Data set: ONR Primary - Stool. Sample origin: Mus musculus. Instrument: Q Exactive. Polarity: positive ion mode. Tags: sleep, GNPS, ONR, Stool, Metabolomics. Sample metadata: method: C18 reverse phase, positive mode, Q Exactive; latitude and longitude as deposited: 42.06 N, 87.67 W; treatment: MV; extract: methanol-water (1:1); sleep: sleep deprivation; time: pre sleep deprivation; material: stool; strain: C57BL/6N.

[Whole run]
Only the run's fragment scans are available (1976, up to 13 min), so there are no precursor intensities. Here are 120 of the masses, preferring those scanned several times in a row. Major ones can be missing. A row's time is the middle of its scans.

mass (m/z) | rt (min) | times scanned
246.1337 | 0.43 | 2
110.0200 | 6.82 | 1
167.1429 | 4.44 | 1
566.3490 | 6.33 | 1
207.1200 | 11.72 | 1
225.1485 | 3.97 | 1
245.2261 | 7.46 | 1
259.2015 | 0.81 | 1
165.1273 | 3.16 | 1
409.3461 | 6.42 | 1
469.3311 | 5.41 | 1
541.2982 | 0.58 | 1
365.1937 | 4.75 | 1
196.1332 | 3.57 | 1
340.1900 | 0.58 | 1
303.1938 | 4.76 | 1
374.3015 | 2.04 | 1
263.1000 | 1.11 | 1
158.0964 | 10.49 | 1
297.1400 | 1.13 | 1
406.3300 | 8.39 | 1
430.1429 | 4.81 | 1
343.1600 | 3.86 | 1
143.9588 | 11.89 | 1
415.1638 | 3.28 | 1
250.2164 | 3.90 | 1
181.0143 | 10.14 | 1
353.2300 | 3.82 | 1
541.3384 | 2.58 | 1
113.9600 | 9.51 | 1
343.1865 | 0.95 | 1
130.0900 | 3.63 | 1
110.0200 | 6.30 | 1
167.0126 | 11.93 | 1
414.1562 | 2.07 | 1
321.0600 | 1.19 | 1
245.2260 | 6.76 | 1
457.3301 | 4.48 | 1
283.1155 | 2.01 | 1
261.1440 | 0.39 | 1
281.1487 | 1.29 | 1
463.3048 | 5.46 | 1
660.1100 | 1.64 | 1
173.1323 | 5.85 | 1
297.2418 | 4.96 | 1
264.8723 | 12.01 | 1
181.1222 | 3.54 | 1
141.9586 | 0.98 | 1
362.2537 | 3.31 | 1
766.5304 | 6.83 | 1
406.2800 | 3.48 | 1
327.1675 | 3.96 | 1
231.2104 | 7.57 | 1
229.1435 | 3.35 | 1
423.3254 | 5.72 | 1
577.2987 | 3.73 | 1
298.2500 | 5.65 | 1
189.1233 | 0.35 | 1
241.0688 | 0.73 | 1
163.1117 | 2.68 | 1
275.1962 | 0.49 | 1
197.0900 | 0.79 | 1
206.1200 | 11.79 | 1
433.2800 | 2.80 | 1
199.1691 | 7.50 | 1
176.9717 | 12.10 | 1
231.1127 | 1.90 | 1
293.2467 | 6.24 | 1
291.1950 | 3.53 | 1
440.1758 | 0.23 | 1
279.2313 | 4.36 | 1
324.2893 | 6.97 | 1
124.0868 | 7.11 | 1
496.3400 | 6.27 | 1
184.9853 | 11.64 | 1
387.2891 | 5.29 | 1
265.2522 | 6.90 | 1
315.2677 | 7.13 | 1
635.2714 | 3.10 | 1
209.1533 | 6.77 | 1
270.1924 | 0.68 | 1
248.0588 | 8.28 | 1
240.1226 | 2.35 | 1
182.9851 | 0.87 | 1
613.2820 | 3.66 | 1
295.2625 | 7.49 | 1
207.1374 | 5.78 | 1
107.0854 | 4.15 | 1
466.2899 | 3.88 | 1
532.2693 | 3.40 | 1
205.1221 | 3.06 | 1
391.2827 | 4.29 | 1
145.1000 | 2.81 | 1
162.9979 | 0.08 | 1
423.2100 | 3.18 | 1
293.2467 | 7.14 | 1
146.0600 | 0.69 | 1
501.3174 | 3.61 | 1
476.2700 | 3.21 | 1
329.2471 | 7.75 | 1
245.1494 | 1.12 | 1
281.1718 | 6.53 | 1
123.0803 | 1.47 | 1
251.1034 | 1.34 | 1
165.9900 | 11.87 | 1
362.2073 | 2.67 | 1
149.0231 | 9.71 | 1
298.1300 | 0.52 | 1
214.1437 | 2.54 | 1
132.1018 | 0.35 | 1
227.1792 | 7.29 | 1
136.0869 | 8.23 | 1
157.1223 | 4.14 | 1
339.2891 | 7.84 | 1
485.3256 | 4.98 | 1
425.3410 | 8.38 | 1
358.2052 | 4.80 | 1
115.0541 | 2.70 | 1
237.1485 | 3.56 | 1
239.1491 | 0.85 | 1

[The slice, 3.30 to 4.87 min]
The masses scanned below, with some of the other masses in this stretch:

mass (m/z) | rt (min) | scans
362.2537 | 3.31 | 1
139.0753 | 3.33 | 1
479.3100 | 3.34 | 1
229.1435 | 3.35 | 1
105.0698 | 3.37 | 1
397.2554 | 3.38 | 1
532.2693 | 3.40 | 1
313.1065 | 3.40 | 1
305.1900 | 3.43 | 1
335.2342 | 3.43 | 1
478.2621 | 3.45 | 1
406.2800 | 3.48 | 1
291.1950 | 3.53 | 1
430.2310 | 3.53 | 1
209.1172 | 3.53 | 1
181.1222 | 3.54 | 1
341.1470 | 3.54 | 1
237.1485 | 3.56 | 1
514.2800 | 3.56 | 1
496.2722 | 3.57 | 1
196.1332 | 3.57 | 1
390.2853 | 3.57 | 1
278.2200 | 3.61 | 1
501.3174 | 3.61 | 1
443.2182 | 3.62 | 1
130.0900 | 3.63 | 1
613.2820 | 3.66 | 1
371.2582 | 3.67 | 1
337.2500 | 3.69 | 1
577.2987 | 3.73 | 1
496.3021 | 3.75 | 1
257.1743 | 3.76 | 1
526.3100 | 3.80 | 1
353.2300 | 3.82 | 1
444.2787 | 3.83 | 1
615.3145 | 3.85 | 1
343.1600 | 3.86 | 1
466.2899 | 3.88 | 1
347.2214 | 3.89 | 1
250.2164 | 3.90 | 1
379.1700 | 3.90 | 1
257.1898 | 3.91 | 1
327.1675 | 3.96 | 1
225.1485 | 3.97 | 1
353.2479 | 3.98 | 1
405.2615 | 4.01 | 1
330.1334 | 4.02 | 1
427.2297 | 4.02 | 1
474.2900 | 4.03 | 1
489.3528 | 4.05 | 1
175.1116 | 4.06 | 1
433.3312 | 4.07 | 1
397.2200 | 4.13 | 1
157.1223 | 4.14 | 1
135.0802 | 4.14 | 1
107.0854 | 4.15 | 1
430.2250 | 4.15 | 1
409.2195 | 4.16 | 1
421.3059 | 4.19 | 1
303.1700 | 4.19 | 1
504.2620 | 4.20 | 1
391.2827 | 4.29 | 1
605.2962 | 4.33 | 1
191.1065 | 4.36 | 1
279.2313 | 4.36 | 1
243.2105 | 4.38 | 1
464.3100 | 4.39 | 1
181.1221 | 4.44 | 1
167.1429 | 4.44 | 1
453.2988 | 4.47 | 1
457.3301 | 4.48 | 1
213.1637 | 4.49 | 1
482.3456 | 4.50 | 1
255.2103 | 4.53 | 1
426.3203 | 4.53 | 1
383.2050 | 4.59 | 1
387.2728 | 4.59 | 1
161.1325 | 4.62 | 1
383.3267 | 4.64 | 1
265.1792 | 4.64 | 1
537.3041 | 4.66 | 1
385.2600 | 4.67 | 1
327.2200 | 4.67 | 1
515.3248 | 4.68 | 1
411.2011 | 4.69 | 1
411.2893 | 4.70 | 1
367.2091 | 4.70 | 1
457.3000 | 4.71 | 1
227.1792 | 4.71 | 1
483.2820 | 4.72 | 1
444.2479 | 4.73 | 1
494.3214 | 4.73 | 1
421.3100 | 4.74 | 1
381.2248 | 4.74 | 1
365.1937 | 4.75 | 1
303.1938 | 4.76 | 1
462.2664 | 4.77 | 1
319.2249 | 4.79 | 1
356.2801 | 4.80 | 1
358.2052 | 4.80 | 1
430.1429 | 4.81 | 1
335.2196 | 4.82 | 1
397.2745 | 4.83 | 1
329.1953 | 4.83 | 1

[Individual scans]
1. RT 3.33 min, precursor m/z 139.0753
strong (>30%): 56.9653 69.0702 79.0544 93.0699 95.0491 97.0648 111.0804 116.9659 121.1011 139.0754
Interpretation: Ion formula C8H11O2+; adduct and structure open. Confidence 1.00.
Assigned peaks: m/z 139.0754 precursor; m/z 111.0804 C7H11O+; m/z 97.0648 C6H9O+; m/z 95.0491 C6H7O+; m/z 93.0699 C7H9+; m/z 79.0544 C6H7+; m/z 69.0702 C5H9+

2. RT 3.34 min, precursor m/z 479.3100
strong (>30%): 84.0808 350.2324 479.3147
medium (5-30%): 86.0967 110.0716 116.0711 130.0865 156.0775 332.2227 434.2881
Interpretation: Neutral losses: CH3NO to 434.2881. Fragments with one fitting formula: 130.0865 C6H12NO2+, 116.0711 C5H10NO2+, 110.0716 C5H8N3+, 86.0967 C5H12N+, 84.0808 C5H10N+. No confident formula. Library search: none.

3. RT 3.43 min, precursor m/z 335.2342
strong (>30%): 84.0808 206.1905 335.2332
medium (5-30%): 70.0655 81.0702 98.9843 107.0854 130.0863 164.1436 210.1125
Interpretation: Fragments with one fitting formula: 164.1436 C11H18N+, 130.0863 C6H12NO2+, 107.0854 C8H11+, 84.0808 C5H10N+, 81.0702 C6H9+, 70.0655 C4H8N+. No confident formula. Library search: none.

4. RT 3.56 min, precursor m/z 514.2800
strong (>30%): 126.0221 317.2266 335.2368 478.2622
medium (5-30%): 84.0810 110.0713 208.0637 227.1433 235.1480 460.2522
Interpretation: Tentatively 7-oxo-taurodeoxycholate, CC(CCC(=O)NCCS(=O)(=O)O)C1CCC2C3C(=O)CC4CC(O)CCC4(C)C3CC(O)C12C (C26H43NO7S, [M+H]+). Confidence 0.53. Class: Steroids and steroid derivatives.
Ranked candidates for C26H43NO7S [M+H]+: 7-oxo-taurodeoxycholate, CC(CCC(=O)NCCS(=O)(=O)O)C1CCC2C3C(=O)CC4CC(O)CCC4(C)C3CC(O)C12C: 0.53; not listed: 0.47
Assigned peaks: m/z 478.2622 C26H40NO5S+; m/z 460.2522 C26H38NO4S+; m/z 335.2368 C24H31O+; m/z 317.2266 C24H29+; m/z 235.1480 C18H19+; m/z 227.1433 C16H19O+; m/z 208.0637 C7H14NO4S+; m/z 126.0221 C2H8NO3S+; m/z 84.0810 C5H10N+

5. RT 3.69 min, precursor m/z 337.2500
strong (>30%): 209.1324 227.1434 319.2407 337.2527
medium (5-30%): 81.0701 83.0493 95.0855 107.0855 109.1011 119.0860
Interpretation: Neutral losses: H2O to 319.2407. Fragments with one fitting formula: 119.0860 C9H11+, 109.1011 C8H13+, 107.0855 C8H11+, 95.0855 C7H11+, 83.0493 C5H7O+, 81.0701 C6H9+. No confident formula. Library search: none.

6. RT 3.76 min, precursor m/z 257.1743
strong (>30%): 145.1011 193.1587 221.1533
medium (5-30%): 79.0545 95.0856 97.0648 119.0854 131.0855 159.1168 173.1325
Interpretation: The ion is best explained as C14H25O4+.
Assigned peaks: m/z 221.1533 C14H21O2+; m/z 193.1587 C13H21O+; m/z 173.1325 C13H17+; m/z 159.1168 C12H15+; m/z 145.1011 C11H13+; m/z 131.0855 C10H11+; m/z 119.0854 C9H11+; m/z 97.0648 C6H9O+; m/z 95.0856 C7H11+; m/z 79.0545 C6H7+

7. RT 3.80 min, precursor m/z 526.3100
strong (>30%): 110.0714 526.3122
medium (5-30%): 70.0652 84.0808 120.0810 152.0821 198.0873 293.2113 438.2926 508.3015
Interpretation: Ion C26H44N3O8+, likely [M+H]+ of C26H43N3O8; structure open. Confidence 0.91.
Assigned peaks: m/z 526.3122 precursor; m/z 508.3015 C26H42N3O7+; m/z 293.2113 C18H29O3+; m/z 198.0873 C8H12N3O3+; m/z 152.0821 C7H10N3O+; m/z 120.0810 C8H10N+; m/z 110.0714 C5H8N3+; m/z 84.0808 C5H10N+; m/z 70.0652 C4H8N+

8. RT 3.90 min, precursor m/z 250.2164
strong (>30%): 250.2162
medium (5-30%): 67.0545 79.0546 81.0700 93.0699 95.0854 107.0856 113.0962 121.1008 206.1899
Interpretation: Ion formula C16H28NO+; adduct and structure open. Confidence 0.95.
Assigned peaks: m/z 250.2162 precursor; m/z 206.1899 C14H24N+; m/z 121.1008 C9H13+; m/z 113.0962 C7H13O+; m/z 107.0856 C8H11+; m/z 95.0854 C7H11+; m/z 93.0699 C7H9+; m/z 81.0700 C6H9+; m/z 79.0546 C6H7+; m/z 67.0545 C5H7+

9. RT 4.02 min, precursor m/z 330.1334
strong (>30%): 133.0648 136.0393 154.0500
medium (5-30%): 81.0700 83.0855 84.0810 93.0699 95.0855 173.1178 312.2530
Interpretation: Ion C18H20NO5+, likely [M+H]+ of C18H19NO5; structure open. Confidence 0.91. Class: Benzene and substituted derivatives.
Assigned peaks: m/z 154.0500 C7H8NO3+; m/z 136.0393 C7H6NO2+; m/z 133.0648 C9H9O+; m/z 95.0855 C7H11+; m/z 93.0699 C7H9+; m/z 84.0810 C5H10N+; m/z 83.0855 C6H11+; m/z 81.0700 C6H9+

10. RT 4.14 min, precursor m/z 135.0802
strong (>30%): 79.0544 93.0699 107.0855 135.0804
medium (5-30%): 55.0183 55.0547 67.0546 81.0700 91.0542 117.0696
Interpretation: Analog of Benzyl alcohol (OCc1ccccc1); mass difference +26.0157, +C2H2. Ion C9H11O+, neutral C9H10O. Suggests C2H2 more (two carbons and a double bond). The scaffold is a hypothesis.
Assigned peaks: m/z 135.0804 precursor; m/z 117.0696 C9H9+; m/z 107.0855 C8H11+; m/z 93.0699 C7H9+; m/z 91.0542 C7H7+; m/z 81.0700 C6H9+; m/z 79.0544 C6H7+; m/z 67.0546 C5H7+; m/z 55.0547 C4H7+

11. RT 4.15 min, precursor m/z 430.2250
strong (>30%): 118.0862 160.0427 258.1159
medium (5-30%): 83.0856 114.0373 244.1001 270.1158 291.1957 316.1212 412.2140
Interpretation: Tentative composition C21H36NO6S+. Confidence 0.50.
Assigned peaks: m/z 412.2140 C21H34NO5S+; m/z 316.1212 C14H22NO5S+; m/z 291.1957 C18H27O3+; m/z 270.1158 C13H20NO3S+; m/z 258.1159 C12H20NO3S+; m/z 244.1001 C11H18NO3S+; m/z 160.0427 C6H10NO2S+; m/z 118.0862 C5H12NO2+; m/z 114.0373 C5H8NS+; m/z 83.0856 C6H11+

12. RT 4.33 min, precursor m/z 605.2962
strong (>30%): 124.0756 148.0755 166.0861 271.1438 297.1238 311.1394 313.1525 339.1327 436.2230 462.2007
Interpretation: Ion C33H41N4O7+, likely [M+H]+ of C33H40N4O7; structure open. Confidence 0.97. Class: Tetrapyrroles and derivatives.
Assigned peaks: m/z 462.2007 C26H28N3O5+; m/z 436.2230 C25H30N3O4+; m/z 339.1327 C19H19N2O4+; m/z 313.1525 C15H23NO6+•; m/z 311.1394 C18H19N2O3+; m/z 297.1238 C17H17N2O3+; m/z 271.1438 C16H19N2O2+; m/z 166.0861 C9H12NO2+; m/z 148.0755 C9H10NO+; m/z 124.0756 C7H10NO+

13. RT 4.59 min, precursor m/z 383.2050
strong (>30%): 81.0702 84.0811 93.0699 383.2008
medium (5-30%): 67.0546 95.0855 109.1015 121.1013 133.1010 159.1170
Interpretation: Fragments with one fitting formula: 159.1170 C12H15+, 133.1010 C10H13+, 121.1013 C9H13+, 109.1015 C8H13+, 95.0855 C7H11+, 93.0699 C7H9+, 84.0811 C5H10N+, 81.0702 C6H9+, 67.0546 C5H7+. Formula candidates: C14H32N4O6P+ 0.10. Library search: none.

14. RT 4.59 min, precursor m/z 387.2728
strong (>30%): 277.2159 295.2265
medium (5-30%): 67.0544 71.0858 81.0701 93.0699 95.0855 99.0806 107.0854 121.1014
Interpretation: Ion C21H39O6+, likely [M+H]+ of C21H38O6; structure open. Confidence 0.93.
Assigned peaks: m/z 295.2265 C18H31O3+; m/z 277.2159 C18H29O2+; m/z 121.1014 C9H13+; m/z 107.0854 C8H11+; m/z 99.0806 C6H11O+; m/z 95.0855 C7H11+; m/z 93.0699 C7H9+; m/z 81.0701 C6H9+; m/z 71.0858 C5H11+; m/z 67.0544 C5H7+

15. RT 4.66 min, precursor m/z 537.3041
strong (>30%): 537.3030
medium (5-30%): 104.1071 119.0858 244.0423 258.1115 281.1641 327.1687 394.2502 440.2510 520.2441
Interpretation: Ion C28H42N4NaO5+, likely [M+Na]+ of C28H42N4O5; structure open. Another ion of the same compound would help confirm this. Confidence 0.80.
Assigned peaks: m/z 537.3030 precursor; m/z 440.2510 C23H35N3NaO4+; m/z 327.1687 C17H24N2NaO3+; m/z 281.1641 C18H21N2O+; m/z 258.1115 C15H16NO3+; m/z 119.0858 C9H11+; m/z 104.1071 C5H14NO+

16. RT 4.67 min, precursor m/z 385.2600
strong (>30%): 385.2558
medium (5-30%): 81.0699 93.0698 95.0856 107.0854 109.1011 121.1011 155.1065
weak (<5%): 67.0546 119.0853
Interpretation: Fragments with one fitting formula: 155.1065 C9H15O2+, 121.1011 C9H13+, 119.0853 C9H11+, 109.1011 C8H13+, 107.0854 C8H11+, 95.0856 C7H11+, 93.0698 C7H9+, 81.0699 C6H9+, 67.0546 C5H7+. Formula candidates: C22H33N4O2+ 0.25. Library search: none.

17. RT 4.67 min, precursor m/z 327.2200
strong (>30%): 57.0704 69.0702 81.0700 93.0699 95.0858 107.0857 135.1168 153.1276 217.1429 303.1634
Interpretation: Fragments with one fitting formula: 153.1276 C10H17O+, 135.1168 C10H15+, 107.0857 C8H11+, 95.0858 C7H11+, 93.0699 C7H9+, 81.0700 C6H9+, 69.0702 C5H9+, 57.0704 C4H9+. No confident formula. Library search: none.

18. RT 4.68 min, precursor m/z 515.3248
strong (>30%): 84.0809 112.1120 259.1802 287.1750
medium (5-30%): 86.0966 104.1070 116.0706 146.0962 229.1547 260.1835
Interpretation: Ion C28H43N4O5+, likely [M+H]+ of C28H42N4O5; structure open. Confidence 0.83.
Assigned peaks: m/z 287.1750 C17H23N2O2+; m/z 259.1802 C16H23N2O+; m/z 229.1547 C11H21N2O3+; m/z 146.0962 C10H12N+; m/z 116.0706 C5H10NO2+; m/z 112.1120 C7H14N+; m/z 104.1070 C5H14NO+; m/z 86.0966 C5H12N+; m/z 84.0809 C5H10N+

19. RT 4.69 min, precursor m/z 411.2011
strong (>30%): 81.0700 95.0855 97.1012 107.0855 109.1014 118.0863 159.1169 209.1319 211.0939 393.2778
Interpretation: Fragments with one fitting formula: 159.1169 C12H15+, 118.0863 C5H12NO2+, 109.1014 C8H13+, 107.0855 C8H11+, 97.1012 C7H13+, 95.0855 C7H11+, 81.0700 C6H9+. No confident formula. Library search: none.

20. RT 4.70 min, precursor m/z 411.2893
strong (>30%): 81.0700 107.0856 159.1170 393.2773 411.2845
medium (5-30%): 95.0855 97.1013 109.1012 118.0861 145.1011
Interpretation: Fragments with one fitting formula: 159.1170 C12H15+, 145.1011 C11H13+, 118.0861 C5H12NO2+, 109.1012 C8H13+, 107.0856 C8H11+, 97.1013 C7H13+, 95.0855 C7H11+, 81.0700 C6H9+. No confident formula. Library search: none.

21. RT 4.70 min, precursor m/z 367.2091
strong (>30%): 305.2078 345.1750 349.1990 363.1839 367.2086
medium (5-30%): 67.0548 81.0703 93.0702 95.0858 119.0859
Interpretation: Tentative composition C18H32NaO6+. A better scan would help confirm this. Confidence 0.65.
Assigned peaks: m/z 367.2086 precursor; m/z 349.1990 C18H30NaO5+; m/z 305.2078 C17H30NaO3+; m/z 119.0859 C9H11+; m/z 95.0858 C7H11+; m/z 93.0702 C7H9+; m/z 81.0703 C6H9+; m/z 67.0548 C5H7+

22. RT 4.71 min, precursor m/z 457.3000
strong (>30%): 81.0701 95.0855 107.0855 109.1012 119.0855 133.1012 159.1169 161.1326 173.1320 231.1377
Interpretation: Fragments with one fitting formula: 173.1320 C13H17+, 161.1326 C12H17+, 159.1169 C12H15+, 133.1012 C10H13+, 119.0855 C9H11+, 109.1012 C8H13+, 107.0855 C8H11+, 95.0855 C7H11+, 81.0701 C6H9+. No confident formula. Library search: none.

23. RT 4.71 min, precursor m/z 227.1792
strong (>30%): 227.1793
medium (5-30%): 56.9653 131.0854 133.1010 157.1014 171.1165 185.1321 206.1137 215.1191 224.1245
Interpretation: Tentative composition C17H23+. Confidence 0.65.
Assigned peaks: m/z 227.1793 precursor; m/z 185.1321 C14H17+; m/z 171.1165 C13H15+; m/z 157.1014 C12H13+; m/z 133.1010 C10H13+; m/z 131.0854 C10H11+

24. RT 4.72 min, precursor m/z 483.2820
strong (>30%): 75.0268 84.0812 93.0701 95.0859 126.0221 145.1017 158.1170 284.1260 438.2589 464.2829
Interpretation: Fragments with one fitting formula: 145.1017 C11H13+, 95.0859 C7H11+, 93.0701 C7H9+, 84.0812 C5H10N+. No confident formula. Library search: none.

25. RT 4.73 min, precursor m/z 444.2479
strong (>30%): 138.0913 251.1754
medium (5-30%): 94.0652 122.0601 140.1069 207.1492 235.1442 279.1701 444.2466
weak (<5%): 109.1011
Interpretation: Fragments with one fitting formula: 140.1069 C8H14NO+, 138.0913 C8H12NO+, 122.0601 C7H8NO+, 94.0652 C6H8N+. Formula candidates: C24H34N3O5+ 0.17. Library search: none.

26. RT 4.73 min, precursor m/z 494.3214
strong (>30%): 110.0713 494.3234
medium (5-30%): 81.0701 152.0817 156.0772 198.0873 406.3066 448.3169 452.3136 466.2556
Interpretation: Ion C26H44N3O6+, likely [M+H]+ of C26H43N3O6; structure open. Confidence 0.91. Class: Carboxylic acids and derivatives.
Ranked candidates for C26H43N3O6 [M+H]+: CC(=O)N(C(=O)CCCCCCCCCCCCCCCCC(=O)O)C(Cc1cnc[nH]1)C(=O)O (in silico): 0.17; not listed: 0.83
Assigned peaks: m/z 494.3234 precursor; m/z 448.3169 C25H42N3O4+; m/z 406.3066 C23H40N3O3+; m/z 198.0873 C8H12N3O3+; m/z 156.0772 C6H10N3O2+; m/z 152.0817 C7H10N3O+; m/z 110.0713 C5H8N3+; m/z 81.0701 C6H9+

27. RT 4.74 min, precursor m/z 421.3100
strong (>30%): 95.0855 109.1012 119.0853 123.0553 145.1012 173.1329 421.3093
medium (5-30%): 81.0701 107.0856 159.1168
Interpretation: Fragments with one fitting formula: 173.1329 C13H17+, 159.1168 C12H15+, 145.1012 C11H13+, 123.0553 C6H7N2O+, 119.0853 C9H11+, 109.1012 C8H13+, 107.0856 C8H11+, 95.0855 C7H11+, 81.0701 C6H9+. No confident formula. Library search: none.

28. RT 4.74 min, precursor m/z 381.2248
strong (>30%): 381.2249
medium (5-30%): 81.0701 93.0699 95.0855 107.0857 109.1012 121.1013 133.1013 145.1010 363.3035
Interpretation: Fragments with one fitting formula: 145.1010 C11H13+, 133.1013 C10H13+, 121.1013 C9H13+, 109.1012 C8H13+, 107.0857 C8H11+, 95.0855 C7H11+, 93.0699 C7H9+, 81.0701 C6H9+. No confident formula. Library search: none.

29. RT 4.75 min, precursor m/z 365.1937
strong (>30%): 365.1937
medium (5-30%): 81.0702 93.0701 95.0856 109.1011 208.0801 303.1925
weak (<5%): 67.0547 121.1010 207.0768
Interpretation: Fragments with one fitting formula: 121.1010 C9H13+, 109.1011 C8H13+, 95.0856 C7H11+, 93.0701 C7H9+, 81.0702 C6H9+, 67.0547 C5H7+. No confident formula. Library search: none.

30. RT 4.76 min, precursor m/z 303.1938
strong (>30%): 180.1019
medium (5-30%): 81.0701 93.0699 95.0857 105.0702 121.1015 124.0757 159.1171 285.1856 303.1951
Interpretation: Tentative composition C19H27O3+. A better scan would help confirm this.

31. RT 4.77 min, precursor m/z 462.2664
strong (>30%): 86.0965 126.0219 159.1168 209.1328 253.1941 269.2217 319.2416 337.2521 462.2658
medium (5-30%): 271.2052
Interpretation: Tentative composition C26H40NO4S+. Confidence 0.64.
Assigned peaks: m/z 462.2658 precursor; m/z 337.2521 C24H33O+; m/z 319.2416 C24H31+; m/z 271.2052 C19H27O+; m/z 253.1941 C19H25+; m/z 209.1328 C16H17+; m/z 159.1168 C12H15+; m/z 126.0219 C2H8NO3S+; m/z 86.0965 C5H12N+

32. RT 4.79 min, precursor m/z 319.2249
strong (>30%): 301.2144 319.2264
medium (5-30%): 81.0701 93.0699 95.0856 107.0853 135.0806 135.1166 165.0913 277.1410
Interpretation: Neutral losses: H2O to 301.2144. Fragments with one fitting formula: 135.1166 C10H15+, 107.0853 C8H11+, 95.0856 C7H11+, 93.0699 C7H9+, 81.0701 C6H9+. No confident formula. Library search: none.

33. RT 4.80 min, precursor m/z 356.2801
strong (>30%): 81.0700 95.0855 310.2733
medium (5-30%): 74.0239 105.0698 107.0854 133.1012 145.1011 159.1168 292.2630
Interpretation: Ion C20H38NO4+, likely [M+H]+ of C20H37NO4; structure open. A better scan would help confirm this. Confidence 0.84.
Ranked candidates for C20H37NO4 [M+H]+: 18-(carboxymethylamino)octadec-9-enoic acid, O=C(O)CCCCCCCC=CCCCCCCCCNCC(=O)O: 0.06; NC(CCCCCCCCC=CCCCCCCCC(=O)O)C(=O)O (in silico): 0.05; not listed: 0.89
Assigned peaks: m/z 310.2733 C19H36NO2+; m/z 292.2630 C19H34NO+; m/z 159.1168 C12H15+; m/z 145.1011 C11H13+; m/z 133.1012 C10H13+; m/z 107.0854 C8H11+; m/z 105.0698 C8H9+; m/z 95.0855 C7H11+; m/z 81.0700 C6H9+; m/z 74.0239 C2H4NO2+

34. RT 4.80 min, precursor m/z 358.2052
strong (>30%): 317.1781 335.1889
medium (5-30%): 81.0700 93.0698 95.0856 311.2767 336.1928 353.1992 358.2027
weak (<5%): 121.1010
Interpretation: Fragments with one fitting formula: 95.0856 C7H11+, 93.0698 C7H9+, 81.0700 C6H9+. No confident formula. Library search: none.

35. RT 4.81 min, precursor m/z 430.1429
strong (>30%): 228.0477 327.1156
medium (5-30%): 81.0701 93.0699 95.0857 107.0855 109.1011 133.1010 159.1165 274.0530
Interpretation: Formula candidates: C21H24N3O5S+ 0.79. If right, neutral C21H23N3O5S, [M+H]+. Assuming C21H24N3O5S+: peaks explained: 327.1156 C18H19N2O2S+, 274.0530 C14H12NO3S+, 228.0477 C13H10NOS+, 159.1165 C12H15+, 133.1010 C10H13+, 109.1011 C8H13+, 107.0855 C8H11+, 95.0857 C7H11+, 93.0699 C7H9+, 81.0701 C6H9+. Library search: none.

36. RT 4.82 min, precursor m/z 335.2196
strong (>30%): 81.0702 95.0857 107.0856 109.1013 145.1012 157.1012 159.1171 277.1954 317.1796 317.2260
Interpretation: Fragments with one fitting formula: 109.1013 C8H13+, 107.0856 C8H11+, 95.0857 C7H11+, 81.0702 C6H9+. No confident formula. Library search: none.

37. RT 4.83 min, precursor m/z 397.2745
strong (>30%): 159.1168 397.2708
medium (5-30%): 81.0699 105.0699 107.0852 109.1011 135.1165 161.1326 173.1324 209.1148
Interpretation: Fragments with one fitting formula: 173.1324 C13H17+, 161.1326 C12H17+, 159.1168 C12H15+, 135.1165 C10H15+, 109.1011 C8H13+, 107.0852 C8H11+, 105.0699 C8H9+, 81.0699 C6H9+. Formula candidates: C26H37O3+ 0.21. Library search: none.

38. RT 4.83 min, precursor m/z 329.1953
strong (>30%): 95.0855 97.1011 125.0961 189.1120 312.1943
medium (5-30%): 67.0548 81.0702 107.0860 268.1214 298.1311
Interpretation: Ion C17H29O6+, likely [M+H]+ of C17H28O6; structure open. Confidence 0.76.
Assigned peaks: m/z 312.1943 C17H28O5+•; m/z 189.1120 C9H17O4+; m/z 125.0961 C8H13O+; m/z 107.0860 C8H11+; m/z 97.1011 C7H13+; m/z 95.0855 C7H11+; m/z 81.0702 C6H9+; m/z 67.0548 C5H7+

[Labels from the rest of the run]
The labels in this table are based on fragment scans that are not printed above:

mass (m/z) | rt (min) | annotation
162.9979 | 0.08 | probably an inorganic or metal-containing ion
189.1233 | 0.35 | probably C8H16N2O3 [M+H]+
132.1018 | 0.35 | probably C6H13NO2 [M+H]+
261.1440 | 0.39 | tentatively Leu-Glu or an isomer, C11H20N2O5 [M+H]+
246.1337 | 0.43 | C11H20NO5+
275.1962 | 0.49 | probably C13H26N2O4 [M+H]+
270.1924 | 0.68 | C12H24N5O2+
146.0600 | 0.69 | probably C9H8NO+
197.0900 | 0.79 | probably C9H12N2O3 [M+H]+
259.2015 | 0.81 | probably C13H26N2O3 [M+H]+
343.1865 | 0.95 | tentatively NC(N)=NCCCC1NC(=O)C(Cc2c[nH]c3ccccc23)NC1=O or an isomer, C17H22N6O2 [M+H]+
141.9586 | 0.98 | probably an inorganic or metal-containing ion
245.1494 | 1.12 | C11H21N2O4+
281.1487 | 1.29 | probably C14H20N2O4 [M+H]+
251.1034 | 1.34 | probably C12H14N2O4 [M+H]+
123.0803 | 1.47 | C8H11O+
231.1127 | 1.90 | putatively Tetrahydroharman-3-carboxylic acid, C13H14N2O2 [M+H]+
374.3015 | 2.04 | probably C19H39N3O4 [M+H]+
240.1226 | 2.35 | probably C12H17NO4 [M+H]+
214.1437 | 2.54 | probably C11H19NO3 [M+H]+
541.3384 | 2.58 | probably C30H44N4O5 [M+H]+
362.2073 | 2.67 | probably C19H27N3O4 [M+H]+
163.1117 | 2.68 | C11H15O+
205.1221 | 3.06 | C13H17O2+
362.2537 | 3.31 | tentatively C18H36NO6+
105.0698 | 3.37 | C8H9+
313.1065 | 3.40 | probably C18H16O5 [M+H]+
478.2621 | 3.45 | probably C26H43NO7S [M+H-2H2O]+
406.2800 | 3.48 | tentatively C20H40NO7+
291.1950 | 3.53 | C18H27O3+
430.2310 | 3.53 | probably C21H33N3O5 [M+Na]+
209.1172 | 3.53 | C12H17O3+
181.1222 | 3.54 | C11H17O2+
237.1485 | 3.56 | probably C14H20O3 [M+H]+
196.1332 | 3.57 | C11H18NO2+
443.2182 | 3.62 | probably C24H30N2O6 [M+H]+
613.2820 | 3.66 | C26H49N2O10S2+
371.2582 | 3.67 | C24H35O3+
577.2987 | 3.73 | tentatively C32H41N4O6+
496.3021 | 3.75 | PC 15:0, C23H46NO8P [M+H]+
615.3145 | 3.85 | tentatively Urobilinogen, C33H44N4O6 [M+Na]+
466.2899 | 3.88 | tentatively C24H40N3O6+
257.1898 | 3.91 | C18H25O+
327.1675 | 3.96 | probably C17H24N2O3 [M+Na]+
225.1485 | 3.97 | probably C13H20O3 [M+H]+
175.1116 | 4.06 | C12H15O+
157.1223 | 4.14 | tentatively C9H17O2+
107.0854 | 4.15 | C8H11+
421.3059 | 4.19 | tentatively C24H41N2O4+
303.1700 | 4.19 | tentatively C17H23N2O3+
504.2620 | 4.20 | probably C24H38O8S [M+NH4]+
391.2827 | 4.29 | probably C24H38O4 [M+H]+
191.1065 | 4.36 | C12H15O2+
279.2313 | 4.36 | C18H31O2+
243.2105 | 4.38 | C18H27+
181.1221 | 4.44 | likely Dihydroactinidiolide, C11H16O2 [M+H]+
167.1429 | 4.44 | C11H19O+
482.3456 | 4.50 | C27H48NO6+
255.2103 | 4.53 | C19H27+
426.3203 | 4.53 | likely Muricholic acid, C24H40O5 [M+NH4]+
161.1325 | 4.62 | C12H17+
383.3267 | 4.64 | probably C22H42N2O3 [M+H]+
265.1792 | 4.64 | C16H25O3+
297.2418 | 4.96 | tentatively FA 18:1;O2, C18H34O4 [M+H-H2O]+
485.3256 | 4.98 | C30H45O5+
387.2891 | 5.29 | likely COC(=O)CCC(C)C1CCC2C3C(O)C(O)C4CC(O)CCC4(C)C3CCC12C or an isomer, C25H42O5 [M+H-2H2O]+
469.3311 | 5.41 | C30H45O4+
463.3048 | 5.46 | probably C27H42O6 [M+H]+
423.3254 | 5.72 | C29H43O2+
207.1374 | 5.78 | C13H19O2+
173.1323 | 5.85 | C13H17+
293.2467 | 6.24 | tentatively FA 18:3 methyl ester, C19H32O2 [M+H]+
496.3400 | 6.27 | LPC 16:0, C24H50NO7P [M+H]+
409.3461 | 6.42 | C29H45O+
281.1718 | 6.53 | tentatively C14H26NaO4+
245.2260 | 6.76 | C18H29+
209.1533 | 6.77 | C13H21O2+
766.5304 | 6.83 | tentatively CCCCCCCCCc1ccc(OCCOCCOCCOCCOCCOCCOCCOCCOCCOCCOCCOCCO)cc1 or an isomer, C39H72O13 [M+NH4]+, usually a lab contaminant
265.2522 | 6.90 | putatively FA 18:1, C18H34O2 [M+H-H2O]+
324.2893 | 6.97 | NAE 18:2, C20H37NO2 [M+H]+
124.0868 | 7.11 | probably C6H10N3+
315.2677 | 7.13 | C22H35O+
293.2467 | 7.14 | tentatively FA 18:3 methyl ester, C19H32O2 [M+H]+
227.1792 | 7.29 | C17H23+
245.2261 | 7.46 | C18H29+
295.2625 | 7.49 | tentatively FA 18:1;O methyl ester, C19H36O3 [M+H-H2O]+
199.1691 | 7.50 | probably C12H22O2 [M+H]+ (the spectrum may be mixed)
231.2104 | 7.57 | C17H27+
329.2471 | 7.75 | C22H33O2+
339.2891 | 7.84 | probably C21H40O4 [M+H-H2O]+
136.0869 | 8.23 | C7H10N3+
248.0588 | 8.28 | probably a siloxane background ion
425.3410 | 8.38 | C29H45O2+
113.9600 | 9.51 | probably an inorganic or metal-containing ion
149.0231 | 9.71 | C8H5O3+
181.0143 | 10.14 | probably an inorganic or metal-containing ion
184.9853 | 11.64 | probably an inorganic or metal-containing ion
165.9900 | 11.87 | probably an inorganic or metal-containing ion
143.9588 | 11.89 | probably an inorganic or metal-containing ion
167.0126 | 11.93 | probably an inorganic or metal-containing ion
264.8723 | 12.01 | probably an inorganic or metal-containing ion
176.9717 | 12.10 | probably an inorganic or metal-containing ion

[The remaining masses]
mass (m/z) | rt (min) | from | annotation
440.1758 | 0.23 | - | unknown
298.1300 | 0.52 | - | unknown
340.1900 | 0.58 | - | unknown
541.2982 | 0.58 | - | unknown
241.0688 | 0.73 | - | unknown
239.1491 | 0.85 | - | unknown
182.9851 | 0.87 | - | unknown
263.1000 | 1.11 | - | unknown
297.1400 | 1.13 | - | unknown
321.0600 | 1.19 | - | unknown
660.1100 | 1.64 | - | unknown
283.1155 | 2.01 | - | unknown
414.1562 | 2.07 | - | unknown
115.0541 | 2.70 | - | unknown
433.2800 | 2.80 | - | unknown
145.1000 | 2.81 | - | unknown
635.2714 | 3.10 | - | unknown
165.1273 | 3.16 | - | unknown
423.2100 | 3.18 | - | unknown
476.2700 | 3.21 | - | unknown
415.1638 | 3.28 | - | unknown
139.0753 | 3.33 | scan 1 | C8H11O2+
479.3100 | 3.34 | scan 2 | unknown
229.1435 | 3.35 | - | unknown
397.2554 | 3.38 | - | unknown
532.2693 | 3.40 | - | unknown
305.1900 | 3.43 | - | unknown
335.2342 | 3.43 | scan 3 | unknown
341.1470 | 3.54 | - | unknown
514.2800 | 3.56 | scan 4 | tentatively 7-oxo-taurodeoxycholate, C26H43NO7S [M+H]+
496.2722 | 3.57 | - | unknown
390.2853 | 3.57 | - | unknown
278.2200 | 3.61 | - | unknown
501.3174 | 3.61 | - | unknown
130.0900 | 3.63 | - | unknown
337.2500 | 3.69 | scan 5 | unknown
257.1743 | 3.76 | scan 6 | C14H25O4+
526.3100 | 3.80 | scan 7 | probably C26H43N3O8 [M+H]+
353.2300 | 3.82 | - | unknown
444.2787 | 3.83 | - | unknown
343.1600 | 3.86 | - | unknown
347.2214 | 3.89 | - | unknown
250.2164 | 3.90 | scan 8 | C16H28NO+
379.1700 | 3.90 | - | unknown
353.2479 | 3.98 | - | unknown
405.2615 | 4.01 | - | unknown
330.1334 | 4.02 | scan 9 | probably C18H19NO5 [M+H]+
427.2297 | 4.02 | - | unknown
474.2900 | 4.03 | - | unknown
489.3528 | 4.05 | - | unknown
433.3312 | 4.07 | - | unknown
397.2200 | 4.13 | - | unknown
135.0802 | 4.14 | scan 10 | C9H11O+
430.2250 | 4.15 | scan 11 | tentatively C21H36NO6S+
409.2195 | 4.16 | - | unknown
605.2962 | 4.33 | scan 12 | probably C33H40N4O7 [M+H]+
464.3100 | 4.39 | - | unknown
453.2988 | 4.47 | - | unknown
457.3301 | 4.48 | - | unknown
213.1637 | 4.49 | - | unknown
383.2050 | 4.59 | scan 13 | unknown
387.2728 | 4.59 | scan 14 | probably C21H38O6 [M+H]+
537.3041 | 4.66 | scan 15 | probably C28H42N4O5 [M+Na]+
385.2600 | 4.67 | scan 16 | unknown
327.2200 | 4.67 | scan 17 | unknown
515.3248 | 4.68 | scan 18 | probably C28H42N4O5 [M+H]+
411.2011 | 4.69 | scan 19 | unknown
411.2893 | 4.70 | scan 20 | unknown
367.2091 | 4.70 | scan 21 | tentatively C18H32NaO6+
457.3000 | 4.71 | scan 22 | unknown
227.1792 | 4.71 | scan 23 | tentatively C17H23+
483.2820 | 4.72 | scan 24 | unknown
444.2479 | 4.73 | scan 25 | unknown
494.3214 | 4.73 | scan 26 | probably C26H43N3O6 [M+H]+
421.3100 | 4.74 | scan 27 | unknown
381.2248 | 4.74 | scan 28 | unknown
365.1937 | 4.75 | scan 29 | unknown
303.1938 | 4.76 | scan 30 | tentatively C19H27O3+
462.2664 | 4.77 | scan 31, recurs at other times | tentatively C26H40NO4S+ (perhaps background, or a peak's tail)
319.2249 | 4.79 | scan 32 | unknown
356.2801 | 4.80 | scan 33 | probably C20H37NO4 [M+H]+
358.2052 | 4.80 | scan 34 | unknown
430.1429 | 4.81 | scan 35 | unknown
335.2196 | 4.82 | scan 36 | unknown
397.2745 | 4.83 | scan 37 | unknown
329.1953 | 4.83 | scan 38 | probably C17H28O6 [M+H]+
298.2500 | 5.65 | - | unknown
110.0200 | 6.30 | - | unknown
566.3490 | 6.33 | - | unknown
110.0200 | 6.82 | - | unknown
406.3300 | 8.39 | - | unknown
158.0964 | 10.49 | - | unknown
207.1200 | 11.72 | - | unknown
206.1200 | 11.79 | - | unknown